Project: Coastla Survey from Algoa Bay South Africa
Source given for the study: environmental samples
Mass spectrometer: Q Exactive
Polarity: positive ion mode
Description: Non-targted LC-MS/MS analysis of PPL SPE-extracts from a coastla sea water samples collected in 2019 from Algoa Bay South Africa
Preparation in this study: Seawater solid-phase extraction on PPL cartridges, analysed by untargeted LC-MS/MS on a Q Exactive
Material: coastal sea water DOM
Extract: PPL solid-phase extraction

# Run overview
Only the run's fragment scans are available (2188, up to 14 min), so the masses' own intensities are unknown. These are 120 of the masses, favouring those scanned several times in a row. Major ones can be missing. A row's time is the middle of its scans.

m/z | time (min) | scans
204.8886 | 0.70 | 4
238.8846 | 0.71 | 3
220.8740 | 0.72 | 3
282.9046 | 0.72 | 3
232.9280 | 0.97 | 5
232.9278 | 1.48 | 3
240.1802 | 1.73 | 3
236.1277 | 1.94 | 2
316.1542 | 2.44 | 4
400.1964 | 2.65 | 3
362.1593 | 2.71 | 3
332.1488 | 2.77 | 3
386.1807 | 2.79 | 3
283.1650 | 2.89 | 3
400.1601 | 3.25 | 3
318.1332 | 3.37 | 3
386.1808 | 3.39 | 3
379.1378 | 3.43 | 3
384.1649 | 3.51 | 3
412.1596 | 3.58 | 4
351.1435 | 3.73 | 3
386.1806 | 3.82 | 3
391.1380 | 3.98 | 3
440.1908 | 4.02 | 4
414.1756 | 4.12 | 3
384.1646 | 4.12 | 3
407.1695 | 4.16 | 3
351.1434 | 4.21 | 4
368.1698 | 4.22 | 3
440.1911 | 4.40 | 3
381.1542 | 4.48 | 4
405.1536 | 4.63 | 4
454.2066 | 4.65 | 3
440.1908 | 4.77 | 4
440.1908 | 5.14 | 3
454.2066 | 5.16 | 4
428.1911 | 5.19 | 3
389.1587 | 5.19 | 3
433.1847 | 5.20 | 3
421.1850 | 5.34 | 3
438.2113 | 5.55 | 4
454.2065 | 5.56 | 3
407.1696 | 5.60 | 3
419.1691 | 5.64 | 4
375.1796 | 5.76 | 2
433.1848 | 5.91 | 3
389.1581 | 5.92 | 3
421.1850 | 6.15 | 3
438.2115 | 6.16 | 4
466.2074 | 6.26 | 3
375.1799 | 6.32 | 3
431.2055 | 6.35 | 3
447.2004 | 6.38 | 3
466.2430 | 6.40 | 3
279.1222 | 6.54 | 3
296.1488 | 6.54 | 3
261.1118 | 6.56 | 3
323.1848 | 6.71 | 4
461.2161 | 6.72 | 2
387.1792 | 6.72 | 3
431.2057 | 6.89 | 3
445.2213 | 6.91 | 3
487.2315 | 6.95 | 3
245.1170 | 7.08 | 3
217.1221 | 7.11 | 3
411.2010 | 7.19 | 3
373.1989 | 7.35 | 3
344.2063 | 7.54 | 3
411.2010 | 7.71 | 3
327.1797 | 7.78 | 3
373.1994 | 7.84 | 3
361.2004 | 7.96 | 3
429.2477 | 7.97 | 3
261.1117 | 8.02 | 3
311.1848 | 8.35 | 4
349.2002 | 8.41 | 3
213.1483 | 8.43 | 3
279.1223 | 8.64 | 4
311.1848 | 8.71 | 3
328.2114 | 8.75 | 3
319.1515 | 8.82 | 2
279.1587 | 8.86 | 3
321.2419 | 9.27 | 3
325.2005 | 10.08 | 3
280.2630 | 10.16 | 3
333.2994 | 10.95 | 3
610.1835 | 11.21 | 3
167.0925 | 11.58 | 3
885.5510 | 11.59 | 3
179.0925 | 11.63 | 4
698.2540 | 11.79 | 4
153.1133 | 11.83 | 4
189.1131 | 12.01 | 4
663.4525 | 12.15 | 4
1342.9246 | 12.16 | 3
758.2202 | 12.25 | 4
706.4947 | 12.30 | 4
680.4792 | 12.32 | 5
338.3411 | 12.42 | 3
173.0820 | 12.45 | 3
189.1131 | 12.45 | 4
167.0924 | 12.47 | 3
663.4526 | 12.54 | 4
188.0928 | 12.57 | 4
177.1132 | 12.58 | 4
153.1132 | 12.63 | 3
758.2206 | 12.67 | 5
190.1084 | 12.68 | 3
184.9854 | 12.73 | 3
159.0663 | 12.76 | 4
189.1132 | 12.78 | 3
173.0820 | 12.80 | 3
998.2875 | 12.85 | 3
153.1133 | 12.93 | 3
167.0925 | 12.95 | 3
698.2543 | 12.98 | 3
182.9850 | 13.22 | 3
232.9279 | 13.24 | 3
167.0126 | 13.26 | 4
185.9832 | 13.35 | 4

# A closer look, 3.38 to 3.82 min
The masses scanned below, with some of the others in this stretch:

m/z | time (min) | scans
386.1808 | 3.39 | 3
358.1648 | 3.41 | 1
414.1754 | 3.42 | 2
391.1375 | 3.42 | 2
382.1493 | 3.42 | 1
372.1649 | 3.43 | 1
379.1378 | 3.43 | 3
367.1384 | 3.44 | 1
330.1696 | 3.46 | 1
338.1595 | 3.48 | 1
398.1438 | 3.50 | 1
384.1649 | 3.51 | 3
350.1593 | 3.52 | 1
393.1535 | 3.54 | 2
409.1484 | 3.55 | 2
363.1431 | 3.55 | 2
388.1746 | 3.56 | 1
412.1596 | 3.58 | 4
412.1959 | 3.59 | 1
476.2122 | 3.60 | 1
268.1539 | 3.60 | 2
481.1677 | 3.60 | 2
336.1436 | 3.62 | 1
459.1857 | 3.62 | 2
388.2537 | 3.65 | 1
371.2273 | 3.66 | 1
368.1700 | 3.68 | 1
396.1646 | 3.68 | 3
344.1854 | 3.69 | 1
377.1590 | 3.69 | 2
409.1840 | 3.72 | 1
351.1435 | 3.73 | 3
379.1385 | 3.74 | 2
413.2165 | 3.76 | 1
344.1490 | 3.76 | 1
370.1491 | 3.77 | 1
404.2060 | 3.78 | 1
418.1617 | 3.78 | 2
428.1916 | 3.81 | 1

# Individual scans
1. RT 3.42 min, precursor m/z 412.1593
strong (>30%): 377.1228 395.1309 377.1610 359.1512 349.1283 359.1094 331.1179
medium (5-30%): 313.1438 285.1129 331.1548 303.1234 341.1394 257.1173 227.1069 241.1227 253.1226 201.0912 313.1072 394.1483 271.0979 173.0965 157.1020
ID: C19H26NO9+; most likely C19H22O9 as [M+NH4]+. No structure assigned. Confidence 0.89.
Fragment ions:
  157.1020 = C12H13+
  173.0965 = C12H13O+
  201.0912 = C13H13O2+
  227.1069 = C15H15O2+
  241.1227 = C16H17O2+
  253.1226 = C17H17O2+
  257.1173 = C16H17O3+
  271.0979 = C16H15O4+
  285.1129 = C17H17O4+
  303.1234 = C17H19O5+
  313.1072 = C18H17O5+
  331.1179 = C18H19O6+
  349.1283 = C18H21O7+ loss of CH5NO2
  377.1228 = C19H21O8+ loss of H2O + NH3

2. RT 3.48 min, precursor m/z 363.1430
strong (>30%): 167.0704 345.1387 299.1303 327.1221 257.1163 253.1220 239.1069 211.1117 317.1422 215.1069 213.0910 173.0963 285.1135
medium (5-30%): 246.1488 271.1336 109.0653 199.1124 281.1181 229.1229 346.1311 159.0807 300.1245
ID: C19H23O7+; most likely C19H22O7 as [M+H]+. No structure assigned. Confidence 0.94.
Structure candidates for C19H22O7 [M+H]+, most likely first:
  0.10 Nagilactone C, CC(C)c1oc(=O)cc2c1C(O)C1OC(=O)C3(C)C(O)C4OC4C2(C)C13
  0.05 CC(CO)C1OC(=O)C=C2C3(C)CC4OC4C4(C)C(=O)OC(C34)C3OC213
  0.85 none of these
Fragment ions:
  109.0653 = C7H9O+
  159.0807 = C11H11O+
  167.0704 = C9H11O3+
  173.0963 = C12H13O+
  199.1124 = C14H15O+
  211.1117 = C15H15O+
  213.0910 = C14H13O2+
  215.1069 = C14H15O2+
  229.1229 = C15H17O2+
  239.1069 = C16H15O2+
  253.1220 = C17H17O2+
  271.1336 = C17H19O3+ loss of C2H4O4
  281.1181 = C18H17O3+
  285.1135 = C17H17O4+ loss of C2H6O3

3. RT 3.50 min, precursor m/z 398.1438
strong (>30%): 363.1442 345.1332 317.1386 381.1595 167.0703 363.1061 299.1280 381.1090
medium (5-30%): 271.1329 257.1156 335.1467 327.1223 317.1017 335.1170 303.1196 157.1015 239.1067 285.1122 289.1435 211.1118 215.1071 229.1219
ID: Best ion formula, uncertain: C18H24NO9+. This spectrum alone may not be enough to confirm it.

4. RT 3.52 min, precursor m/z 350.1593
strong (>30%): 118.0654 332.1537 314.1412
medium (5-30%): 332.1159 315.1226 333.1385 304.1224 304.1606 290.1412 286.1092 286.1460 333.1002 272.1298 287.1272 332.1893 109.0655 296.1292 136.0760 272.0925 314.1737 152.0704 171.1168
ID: Mass differences fit H2O + NH3 to 315.1226, 3 H2O to 296.1292. By mass alone: 171.1168 C13H15+, 152.0704 C8H10NO2+, 136.0760 C8H10NO+, 118.0654 C8H8N+. No confident formula. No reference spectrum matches.

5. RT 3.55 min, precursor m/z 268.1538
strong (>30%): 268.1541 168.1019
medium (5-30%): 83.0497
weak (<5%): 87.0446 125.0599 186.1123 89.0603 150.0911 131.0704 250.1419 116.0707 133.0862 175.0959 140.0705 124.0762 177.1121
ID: The ion is C14H22NO4+. Confidence 1.00.
Fragment ions:
  83.0497 = C5H7O+
  87.0446 = C4H7O2+
  125.0599 = C7H9O2+
  131.0704 = C6H11O3+
  150.0911 = C9H12NO+
  168.1019 = C9H14NO2+
  186.1123 = C9H16NO3+ loss of C5H6O
  268.1541 = C14H22NO4+ precursor

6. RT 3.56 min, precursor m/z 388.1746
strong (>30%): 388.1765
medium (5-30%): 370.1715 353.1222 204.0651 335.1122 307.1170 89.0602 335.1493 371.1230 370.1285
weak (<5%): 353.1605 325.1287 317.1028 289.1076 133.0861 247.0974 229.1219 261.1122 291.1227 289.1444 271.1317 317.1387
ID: By mass alone: 89.0602 C4H9O2+. Commonly read as 89.0602 (polyethylene glycol unit), though other structures fit. No confident formula. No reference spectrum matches.

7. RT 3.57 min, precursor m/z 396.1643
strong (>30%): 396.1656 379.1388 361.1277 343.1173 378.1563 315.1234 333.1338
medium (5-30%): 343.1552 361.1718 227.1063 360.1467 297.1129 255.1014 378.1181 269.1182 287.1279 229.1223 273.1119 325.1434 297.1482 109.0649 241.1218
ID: The ion is C19H26NO8+. Confidence 1.00.
Fragment ions:
  109.0649 = C7H9O+
  227.1063 = C15H15O2+
  229.1223 = C15H17O2+
  241.1218 = C16H17O2+
  255.1014 = C16H15O3+
  269.1182 = C17H17O3+
  273.1119 = C16H17O4+
  287.1279 = C17H19O4+
  297.1129 = C18H17O4+
  315.1234 = C18H19O5+
  333.1338 = C18H21O6+ loss of CH5NO2
  343.1173 = C19H19O6+ loss of 2 H2O + NH3
  361.1277 = C19H21O7+ loss of H2O + NH3
  378.1563 = C19H24NO7+ loss of H2O
  379.1388 = C19H23O8+ loss of NH3
  396.1656 = C19H26NO8+ precursor

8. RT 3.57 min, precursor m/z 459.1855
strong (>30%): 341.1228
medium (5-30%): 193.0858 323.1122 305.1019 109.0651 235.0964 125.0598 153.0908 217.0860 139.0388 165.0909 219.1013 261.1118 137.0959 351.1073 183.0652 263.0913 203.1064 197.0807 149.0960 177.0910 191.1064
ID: Best ion formula, uncertain: C21H31O11+. Confidence 0.81.
Fragment ions:
  109.0651 = C7H9O+
  125.0598 = C7H9O2+
  137.0959 = C9H13O+
  139.0388 = C7H7O3+
  149.0960 = C10H13O+
  153.0908 = C9H13O2+
  165.0909 = C10H13O2+
  177.0910 = C11H13O2+
  183.0652 = C9H11O4+
  191.1064 = C12H15O2+
  193.0858 = C11H13O3+
  197.0807 = C10H13O4+
  203.1064 = C13H15O2+
  217.0860 = C13H13O3+
  219.1013 = C13H15O3+
  235.0964 = C13H15O4+
  261.1118 = C15H17O4+
  263.0913 = C14H15O5+
  323.1122 = C16H19O7+
  341.1228 = C16H21O8+

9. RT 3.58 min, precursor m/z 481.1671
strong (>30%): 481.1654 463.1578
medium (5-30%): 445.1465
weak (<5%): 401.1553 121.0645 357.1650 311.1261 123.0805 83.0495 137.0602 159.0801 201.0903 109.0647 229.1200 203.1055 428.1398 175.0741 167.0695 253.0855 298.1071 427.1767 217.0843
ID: Level 4: C18H20F3N10O3+.
Fragment ions:
  83.0495 = C5H7O+
  109.0647 = C7H9O+
  121.0645 = C8H9O+
  123.0805 = C8H11O+
  298.1071 = C10H13FN7O3+
  357.1650 = C15H20F3N6O+
  427.1767 = C18H20FN10O2+ loss of F2O
  445.1465 = C18H16F3N10O+ loss of 2 H2O
  463.1578 = C18H18F3N10O2+ loss of H2O
  481.1654 = C18H20F3N10O3+ precursor

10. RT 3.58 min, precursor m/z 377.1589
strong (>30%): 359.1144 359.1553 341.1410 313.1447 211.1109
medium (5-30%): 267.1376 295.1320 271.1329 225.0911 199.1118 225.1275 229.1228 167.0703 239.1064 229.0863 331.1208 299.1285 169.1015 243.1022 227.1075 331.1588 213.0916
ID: C20H25O7+; most likely C20H24O7 as [M+H]+. No structure assigned. Confidence 0.74.
Fragment ions:
  167.0703 = C9H11O3+
  169.1015 = C13H13+
  199.1118 = C14H15O+
  213.0916 = C14H13O2+
  225.0911 = C15H13O2+
  225.1275 = C16H17O+
  227.1075 = C15H15O2+
  229.0863 = C14H13O3+
  229.1228 = C15H17O2+
  239.1064 = C16H15O2+
  243.1022 = C15H15O3+
  267.1376 = C18H19O2+
  271.1329 = C17H19O3+
  299.1285 = C18H19O4+ loss of C2H6O3
  313.1447 = C19H21O4+ loss of CH2O2 + H2O

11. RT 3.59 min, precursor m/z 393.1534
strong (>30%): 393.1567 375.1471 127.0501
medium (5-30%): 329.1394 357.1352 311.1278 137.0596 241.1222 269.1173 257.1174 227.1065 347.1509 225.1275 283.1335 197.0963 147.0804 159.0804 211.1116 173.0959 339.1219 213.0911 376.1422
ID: C20H25O8+; most likely C20H24O8 as [M+H]+. No structure assigned. Confidence 0.79.
Structure candidates for C20H24O8 [M+H]+, most likely first:
  0.38 CC1=CC(=O)C(O)C2(C)C3C4(O)OCC35C(=CC(=O)OC5CC12O)C(C)C4O
  0.09 CC1=CC(=O)C(O)C2(C)C1CC1OC(=O)C(C)C(CC(=O)O)C13COC(=O)C23
  0.04 Abyssomicin U, CC1CC(C)(O)C(=O)C2OC2C2C(O)C3(C)OC4=C(C(=O)OC42CC3C)C1=O
  0.49 none of these
Fragment ions:
  137.0596 = C8H9O2+
  147.0804 = C10H11O+
  159.0804 = C11H11O+
  173.0959 = C12H13O+
  197.0963 = C14H13O+
  211.1116 = C15H15O+
  213.0911 = C14H13O2+
  225.1275 = C16H17O+
  227.1065 = C15H15O2+
  241.1222 = C16H17O2+
  257.1174 = C16H17O3+
  269.1173 = C17H17O3+
  283.1335 = C18H19O3+
  311.1278 = C19H19O4+
  329.1394 = C19H21O5+ loss of CH2O2 + H2O
  393.1567 = C20H25O8+ precursor

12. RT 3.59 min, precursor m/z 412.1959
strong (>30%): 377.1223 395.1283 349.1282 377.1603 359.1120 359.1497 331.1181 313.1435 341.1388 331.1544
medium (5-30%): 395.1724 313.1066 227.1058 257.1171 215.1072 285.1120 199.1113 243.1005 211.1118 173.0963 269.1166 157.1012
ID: C20H30NO8+; most likely C20H26O8 as [M+NH4]+. No structure assigned. Confidence 0.94.
Fragment ions:
  157.1012 = C12H13+
  173.0963 = C12H13O+
  199.1113 = C14H15O+
  211.1118 = C15H15O+
  215.1072 = C14H15O2+
  285.1120 = C17H17O4+
  313.1066 = C18H17O5+
  313.1435 = C19H21O4+
  331.1181 = C18H19O6+
  331.1544 = C19H23O5+
  341.1388 = C20H21O5+
  349.1282 = C18H21O7+
  359.1497 = C20H23O6+ loss of 2 H2O + NH3
  377.1603 = C20H25O7+ loss of H2O + NH3

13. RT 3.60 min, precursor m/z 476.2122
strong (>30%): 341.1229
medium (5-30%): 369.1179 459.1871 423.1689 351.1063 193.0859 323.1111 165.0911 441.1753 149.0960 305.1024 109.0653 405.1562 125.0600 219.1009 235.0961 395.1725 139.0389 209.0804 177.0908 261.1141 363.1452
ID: Best ion formula, uncertain: C21H34NO11+. Confidence 0.65.
Fragment ions:
  109.0653 = C7H9O+
  125.0600 = C7H9O2+
  139.0389 = C7H7O3+
  149.0960 = C10H13O+
  165.0911 = C10H13O2+
  177.0908 = C11H13O2+
  193.0859 = C11H13O3+
  209.0804 = C11H13O4+
  219.1009 = C13H15O3+
  235.0961 = C13H15O4+
  341.1229 = C16H21O8+
  363.1452 = C19H23O7+
  405.1562 = C21H25O8+
  441.1753 = C21H29O10+ loss of H2O + NH3
  459.1871 = C21H31O11+ loss of NH3

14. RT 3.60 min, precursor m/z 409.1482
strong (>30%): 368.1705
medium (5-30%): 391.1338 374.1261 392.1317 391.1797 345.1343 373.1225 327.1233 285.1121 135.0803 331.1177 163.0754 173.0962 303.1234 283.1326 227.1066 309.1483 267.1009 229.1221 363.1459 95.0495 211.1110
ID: Mass differences fit CH2O2 + H2O to 345.1343. By mass alone: 95.0495 C6H7O+. No confident formula. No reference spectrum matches.

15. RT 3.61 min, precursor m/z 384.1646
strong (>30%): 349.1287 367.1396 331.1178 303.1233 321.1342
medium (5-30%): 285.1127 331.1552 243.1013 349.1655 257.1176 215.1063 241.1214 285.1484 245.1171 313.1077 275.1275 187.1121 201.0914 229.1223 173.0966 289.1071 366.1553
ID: The ion is C18H26NO8+. Confidence 1.00.
Fragment ions:
  173.0966 = C12H13O+
  187.1121 = C13H15O+
  201.0914 = C13H13O2+
  215.1063 = C14H15O2+
  229.1223 = C15H17O2+
  243.1013 = C15H15O3+
  245.1171 = C15H17O3+
  257.1176 = C16H17O3+
  275.1275 = C16H19O4+
  285.1127 = C17H17O4+
  289.1071 = C16H17O5+
  303.1233 = C17H19O5+
  313.1077 = C18H17O5+
  321.1342 = C17H21O6+ loss of CH5NO2
  331.1178 = C18H19O6+ loss of 2 H2O + NH3
  349.1287 = C18H21O7+ loss of H2O + NH3
  366.1553 = C18H24NO7+ loss of H2O
  367.1396 = C18H23O8+ loss of NH3

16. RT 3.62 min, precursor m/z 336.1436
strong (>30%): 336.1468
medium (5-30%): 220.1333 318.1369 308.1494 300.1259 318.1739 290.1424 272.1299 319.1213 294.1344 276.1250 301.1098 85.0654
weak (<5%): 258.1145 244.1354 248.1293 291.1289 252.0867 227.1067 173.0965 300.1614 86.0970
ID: Mass differences fit CO to 308.1494, C2H2O to 294.1344. By mass alone: 86.0970 C5H12N+, 85.0654 C5H9O+. No confident formula. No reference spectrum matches.

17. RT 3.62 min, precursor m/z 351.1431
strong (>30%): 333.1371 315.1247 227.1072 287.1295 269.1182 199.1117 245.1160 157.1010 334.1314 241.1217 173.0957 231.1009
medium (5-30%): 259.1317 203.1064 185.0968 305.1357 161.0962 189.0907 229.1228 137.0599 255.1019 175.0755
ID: Mass differences fit C6H10O5 to 189.0907. By mass alone: 157.1010 C12H13+, 137.0599 C8H9O2+. No confident formula. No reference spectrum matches.

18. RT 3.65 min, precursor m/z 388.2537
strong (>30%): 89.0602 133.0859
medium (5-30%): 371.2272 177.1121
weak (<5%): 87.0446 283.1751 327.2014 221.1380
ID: Best structure, with high confidence: Octaethylene glycol, OCCOCCOCCOCCOCCOCCOCCOCCO (C16H34O9, [M+NH4]+). Confidence 0.91.
Structure candidates for C16H34O9 [M+NH4]+, most likely first:
  0.91 Octaethylene glycol, OCCOCCOCCOCCOCCOCCOCCOCCO
  0.09 none of these
Fragment ions:
  89.0602 = C4H9O2+ (piece *CCOCCO)
  177.1121 = C8H17O4+ (piece *CCOCCOCCOCCO)
  371.2272 = C16H35O9+ loss of NH3

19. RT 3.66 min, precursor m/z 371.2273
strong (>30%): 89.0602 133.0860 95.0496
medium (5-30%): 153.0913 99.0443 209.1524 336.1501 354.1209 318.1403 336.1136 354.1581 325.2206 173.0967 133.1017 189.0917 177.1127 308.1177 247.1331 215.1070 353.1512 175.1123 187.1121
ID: Elutes with scan 18, and together they fit one molecule, C16H34O9, as [M+NH4]+ there and [M+H]+ here. [M+H]+ of C16H34O9; best candidate, uncertain: Octaethylene glycol, OCCOCCOCCOCCOCCOCCOCCOCCO. A better scan would help confirm this. Confidence 0.58.
Structure candidates for C16H34O9 [M+H]+, most likely first:
  0.58 Octaethylene glycol, OCCOCCOCCOCCOCCOCCOCCOCCO
  0.42 none of these
Fragment ions:
  89.0602 = C4H9O2+
  95.0496 = C6H7O+
  99.0443 = C5H7O2+
  153.0913 = C9H13O2+
  173.0967 = C12H13O+
  175.1123 = C12H15O+
  177.1127 = C8H17O4+
  187.1121 = C13H15O+
  189.0917 = C12H13O2+

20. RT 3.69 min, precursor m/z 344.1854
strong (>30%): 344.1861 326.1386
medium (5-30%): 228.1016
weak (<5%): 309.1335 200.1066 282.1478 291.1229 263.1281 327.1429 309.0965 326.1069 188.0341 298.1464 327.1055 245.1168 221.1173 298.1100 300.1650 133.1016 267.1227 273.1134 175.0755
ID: Best ion formula, uncertain: C20H26NO4+. A better scan would help confirm this.

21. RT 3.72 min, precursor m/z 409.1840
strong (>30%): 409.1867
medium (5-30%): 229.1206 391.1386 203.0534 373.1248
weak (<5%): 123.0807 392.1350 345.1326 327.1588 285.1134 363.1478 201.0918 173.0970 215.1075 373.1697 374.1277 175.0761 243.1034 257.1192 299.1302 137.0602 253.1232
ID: Comes out with scan 18, and together they fit one molecule, C16H34O9, as [M+NH4]+ there and [M+K]+ here. From this scan alone: Mass differences fit C6H12O6 to 229.1206. By mass alone: 137.0602 C8H9O2+, 123.0807 C8H11O+. No confident formula. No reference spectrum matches.

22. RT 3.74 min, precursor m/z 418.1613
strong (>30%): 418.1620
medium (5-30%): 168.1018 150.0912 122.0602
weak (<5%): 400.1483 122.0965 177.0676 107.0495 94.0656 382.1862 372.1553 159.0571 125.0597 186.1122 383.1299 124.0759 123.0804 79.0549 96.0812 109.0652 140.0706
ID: C19H29ClNO7+; most likely C19H28ClNO7 as [M+H]+. No structure assigned. Confidence 0.95.
Fragment ions:
  94.0656 = C6H8N+
  107.0495 = C7H7O+
  122.0602 = C7H8NO+
  122.0965 = C8H12N+
  124.0759 = C7H10NO+
  125.0597 = C7H9O2+
  150.0912 = C9H12NO+
  159.0571 = C8H12ClO+
  168.1018 = C9H14NO2+
  177.0676 = C8H14ClO2+
  186.1122 = C9H16NO3+
  382.1862 = C19H28NO7+ loss of HCl
  418.1620 = C19H29ClNO7+ precursor

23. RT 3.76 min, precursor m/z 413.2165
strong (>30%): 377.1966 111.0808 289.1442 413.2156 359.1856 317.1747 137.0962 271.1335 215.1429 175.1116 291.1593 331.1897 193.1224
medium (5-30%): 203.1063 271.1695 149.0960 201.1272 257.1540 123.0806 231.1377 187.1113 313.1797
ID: C21H33O8+; most likely C21H32O8 as [M+H]+. No structure assigned. Confidence 0.78.
Fragment ions:
  111.0808 = C7H11O+
  123.0806 = C8H11O+
  137.0962 = C9H13O+
  149.0960 = C10H13O+
  175.1116 = C12H15O+
  187.1113 = C13H15O+
  193.1224 = C12H17O2+
  201.1272 = C14H17O+
  203.1063 = C13H15O2+
  215.1429 = C15H19O+
  231.1377 = C15H19O2+
  271.1695 = C18H23O2+
  291.1593 = C17H23O4+
  313.1797 = C20H25O3+
  317.1747 = C19H25O4+
  359.1856 = C21H27O5+ loss of 3 H2O
  377.1966 = C21H29O6+ loss of 2 H2O
  413.2156 = C21H33O8+ precursor

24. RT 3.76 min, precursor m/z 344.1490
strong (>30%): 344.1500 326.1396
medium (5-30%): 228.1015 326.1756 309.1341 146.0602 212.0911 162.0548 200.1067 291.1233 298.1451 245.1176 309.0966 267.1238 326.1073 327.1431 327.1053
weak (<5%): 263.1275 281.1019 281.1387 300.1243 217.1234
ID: Best ion formula, uncertain: C19H22NO5+. Another ion of the same compound would help confirm this. Confidence 0.65.
Fragment ions:
  146.0602 = C9H8NO+
  162.0548 = C9H8NO2+
  200.1067 = C13H14NO+
  212.0911 = C10H14NO4+
  217.1234 = C14H17O2+
  228.1015 = C14H14NO2+
  245.1176 = C15H17O3+ loss of C4H5NO2
  263.1275 = C15H19O4+ loss of C4H3NO
  267.1238 = C14H19O5+ loss of C5H3N
  291.1233 = C16H19O5+ loss of C3H3N
  298.1451 = C18H20NO3+ loss of CH2O2
  300.1243 = C17H18NO4+ loss of C2H4O
  326.1396 = C19H20NO4+ loss of H2O
  344.1500 = C19H22NO5+ precursor

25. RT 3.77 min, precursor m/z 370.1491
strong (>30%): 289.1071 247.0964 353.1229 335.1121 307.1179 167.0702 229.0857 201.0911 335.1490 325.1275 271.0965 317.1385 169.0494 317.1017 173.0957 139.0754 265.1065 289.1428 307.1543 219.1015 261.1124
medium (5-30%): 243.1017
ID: C17H24NO8+; most likely C17H20O8 as [M+NH4]+. No structure assigned. Confidence 0.99.
Fragment ions:
  139.0754 = C8H11O2+
  167.0702 = C9H11O3+
  169.0494 = C8H9O4+
  173.0957 = C12H13O+
  201.0911 = C13H13O2+
  219.1015 = C13H15O3+
  229.0857 = C14H13O3+
  243.1017 = C15H15O3+
  247.0964 = C14H15O4+
  261.1124 = C15H17O4+
  265.1065 = C14H17O5+
  271.0965 = C16H15O4+
  289.1071 = C16H17O5+
  307.1179 = C16H19O6+ loss of CH5NO2
  317.1017 = C17H17O6+ loss of 2 H2O + NH3
  335.1121 = C17H19O7+ loss of H2O + NH3
  353.1229 = C17H21O8+ loss of NH3

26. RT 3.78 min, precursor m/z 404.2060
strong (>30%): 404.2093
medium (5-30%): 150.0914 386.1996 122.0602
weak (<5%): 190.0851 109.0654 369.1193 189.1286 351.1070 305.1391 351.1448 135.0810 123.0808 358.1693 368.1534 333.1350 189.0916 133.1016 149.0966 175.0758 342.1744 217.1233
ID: C22H30NO6+; most likely C22H29NO6 as [M+H]+. No structure assigned. Confidence 0.75.
Structure candidates for C22H29NO6 [M+H]+, most likely first:
  0.11 Hydroxystemofoline, CCC(O)CC12C3CC4C5C(C)C(=C6OC(=O)C(C)=C6OC)OC5(O3)C1CCN42
  0.89 none of these
Fragment ions:
  109.0654 = C7H9O+
  122.0602 = C7H8NO+
  123.0808 = C8H11O+
  149.0966 = C10H13O+
  150.0914 = C9H12NO+
  175.0758 = C11H11O2+
  189.0916 = C12H13O2+
  189.1286 = C13H17O+
  217.1233 = C14H17O2+
  305.1391 = C17H21O5+ loss of C5H9NO
  404.2093 = C22H30NO6+ precursor

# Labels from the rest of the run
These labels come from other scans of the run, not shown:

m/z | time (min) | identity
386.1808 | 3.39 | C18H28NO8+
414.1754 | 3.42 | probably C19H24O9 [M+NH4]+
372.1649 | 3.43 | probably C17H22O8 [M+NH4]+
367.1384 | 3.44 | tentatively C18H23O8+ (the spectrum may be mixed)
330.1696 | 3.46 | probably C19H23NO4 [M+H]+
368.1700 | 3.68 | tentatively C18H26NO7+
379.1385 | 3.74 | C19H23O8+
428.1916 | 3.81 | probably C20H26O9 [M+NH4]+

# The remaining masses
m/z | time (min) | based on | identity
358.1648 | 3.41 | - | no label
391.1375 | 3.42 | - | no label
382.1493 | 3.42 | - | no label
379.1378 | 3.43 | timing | probably [M+H-H2O]+ of the molecule that gives 414.1754 (C19H24O9)
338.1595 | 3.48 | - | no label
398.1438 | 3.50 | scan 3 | tentatively C18H24NO9+
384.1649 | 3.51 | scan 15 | C18H26NO8+
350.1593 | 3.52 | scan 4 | no label
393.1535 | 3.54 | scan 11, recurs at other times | probably C20H24O8 [M+H]+ (perhaps background, or a peak's tail)
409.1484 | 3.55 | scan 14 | no label
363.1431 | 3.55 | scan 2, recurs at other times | probably C19H22O7 [M+H]+ (perhaps background, or a peak's tail)
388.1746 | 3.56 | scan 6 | no label
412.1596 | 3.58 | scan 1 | probably C19H22O9 [M+NH4]+
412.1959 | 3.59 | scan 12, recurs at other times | probably C20H26O8 [M+NH4]+ (perhaps background, or a peak's tail)
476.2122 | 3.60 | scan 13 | tentatively C21H34NO11+
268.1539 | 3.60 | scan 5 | C14H22NO4+
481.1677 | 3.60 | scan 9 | C18H20F3N10O3+
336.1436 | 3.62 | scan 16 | no label
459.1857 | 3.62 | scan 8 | tentatively C21H31O11+
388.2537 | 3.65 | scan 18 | Octaethylene glycol, C16H34O9 [M+NH4]+, usually a lab contaminant
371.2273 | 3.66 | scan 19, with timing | probably [M+H]+ of the molecule that gives 388.2537 (Octaethylene glycol), usually a lab contaminant
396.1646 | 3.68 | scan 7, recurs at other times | C19H26NO8+ (perhaps background, or a peak's tail)
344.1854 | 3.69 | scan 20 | tentatively C20H26NO4+
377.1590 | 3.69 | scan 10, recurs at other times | probably C20H24O7 [M+H]+ (perhaps background, or a peak's tail)
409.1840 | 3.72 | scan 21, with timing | probably [M+K]+ of the molecule that gives 388.2537 (Octaethylene glycol), usually a lab contaminant
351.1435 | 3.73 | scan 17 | no label
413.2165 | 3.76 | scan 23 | probably C21H32O8 [M+H]+
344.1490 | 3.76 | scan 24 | tentatively C19H22NO5+
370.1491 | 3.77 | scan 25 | probably C17H20O8 [M+NH4]+
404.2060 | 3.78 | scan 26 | probably C22H29NO6 [M+H]+
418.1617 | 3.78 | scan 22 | probably C19H28ClNO7 [M+H]+

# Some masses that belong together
- At 3.42 min, 2 masses probably come from one molecule, C19H24O9: 414.1754 [M+NH4]+ and 379.1378 [M+H-H2O]+.
- At 3.65 min, 3 masses probably come from one molecule, Octaethylene glycol (C16H34O9), usually a lab contaminant: 388.2537 [M+NH4]+, 371.2273 [M+H]+ and 409.1840 [M+K]+.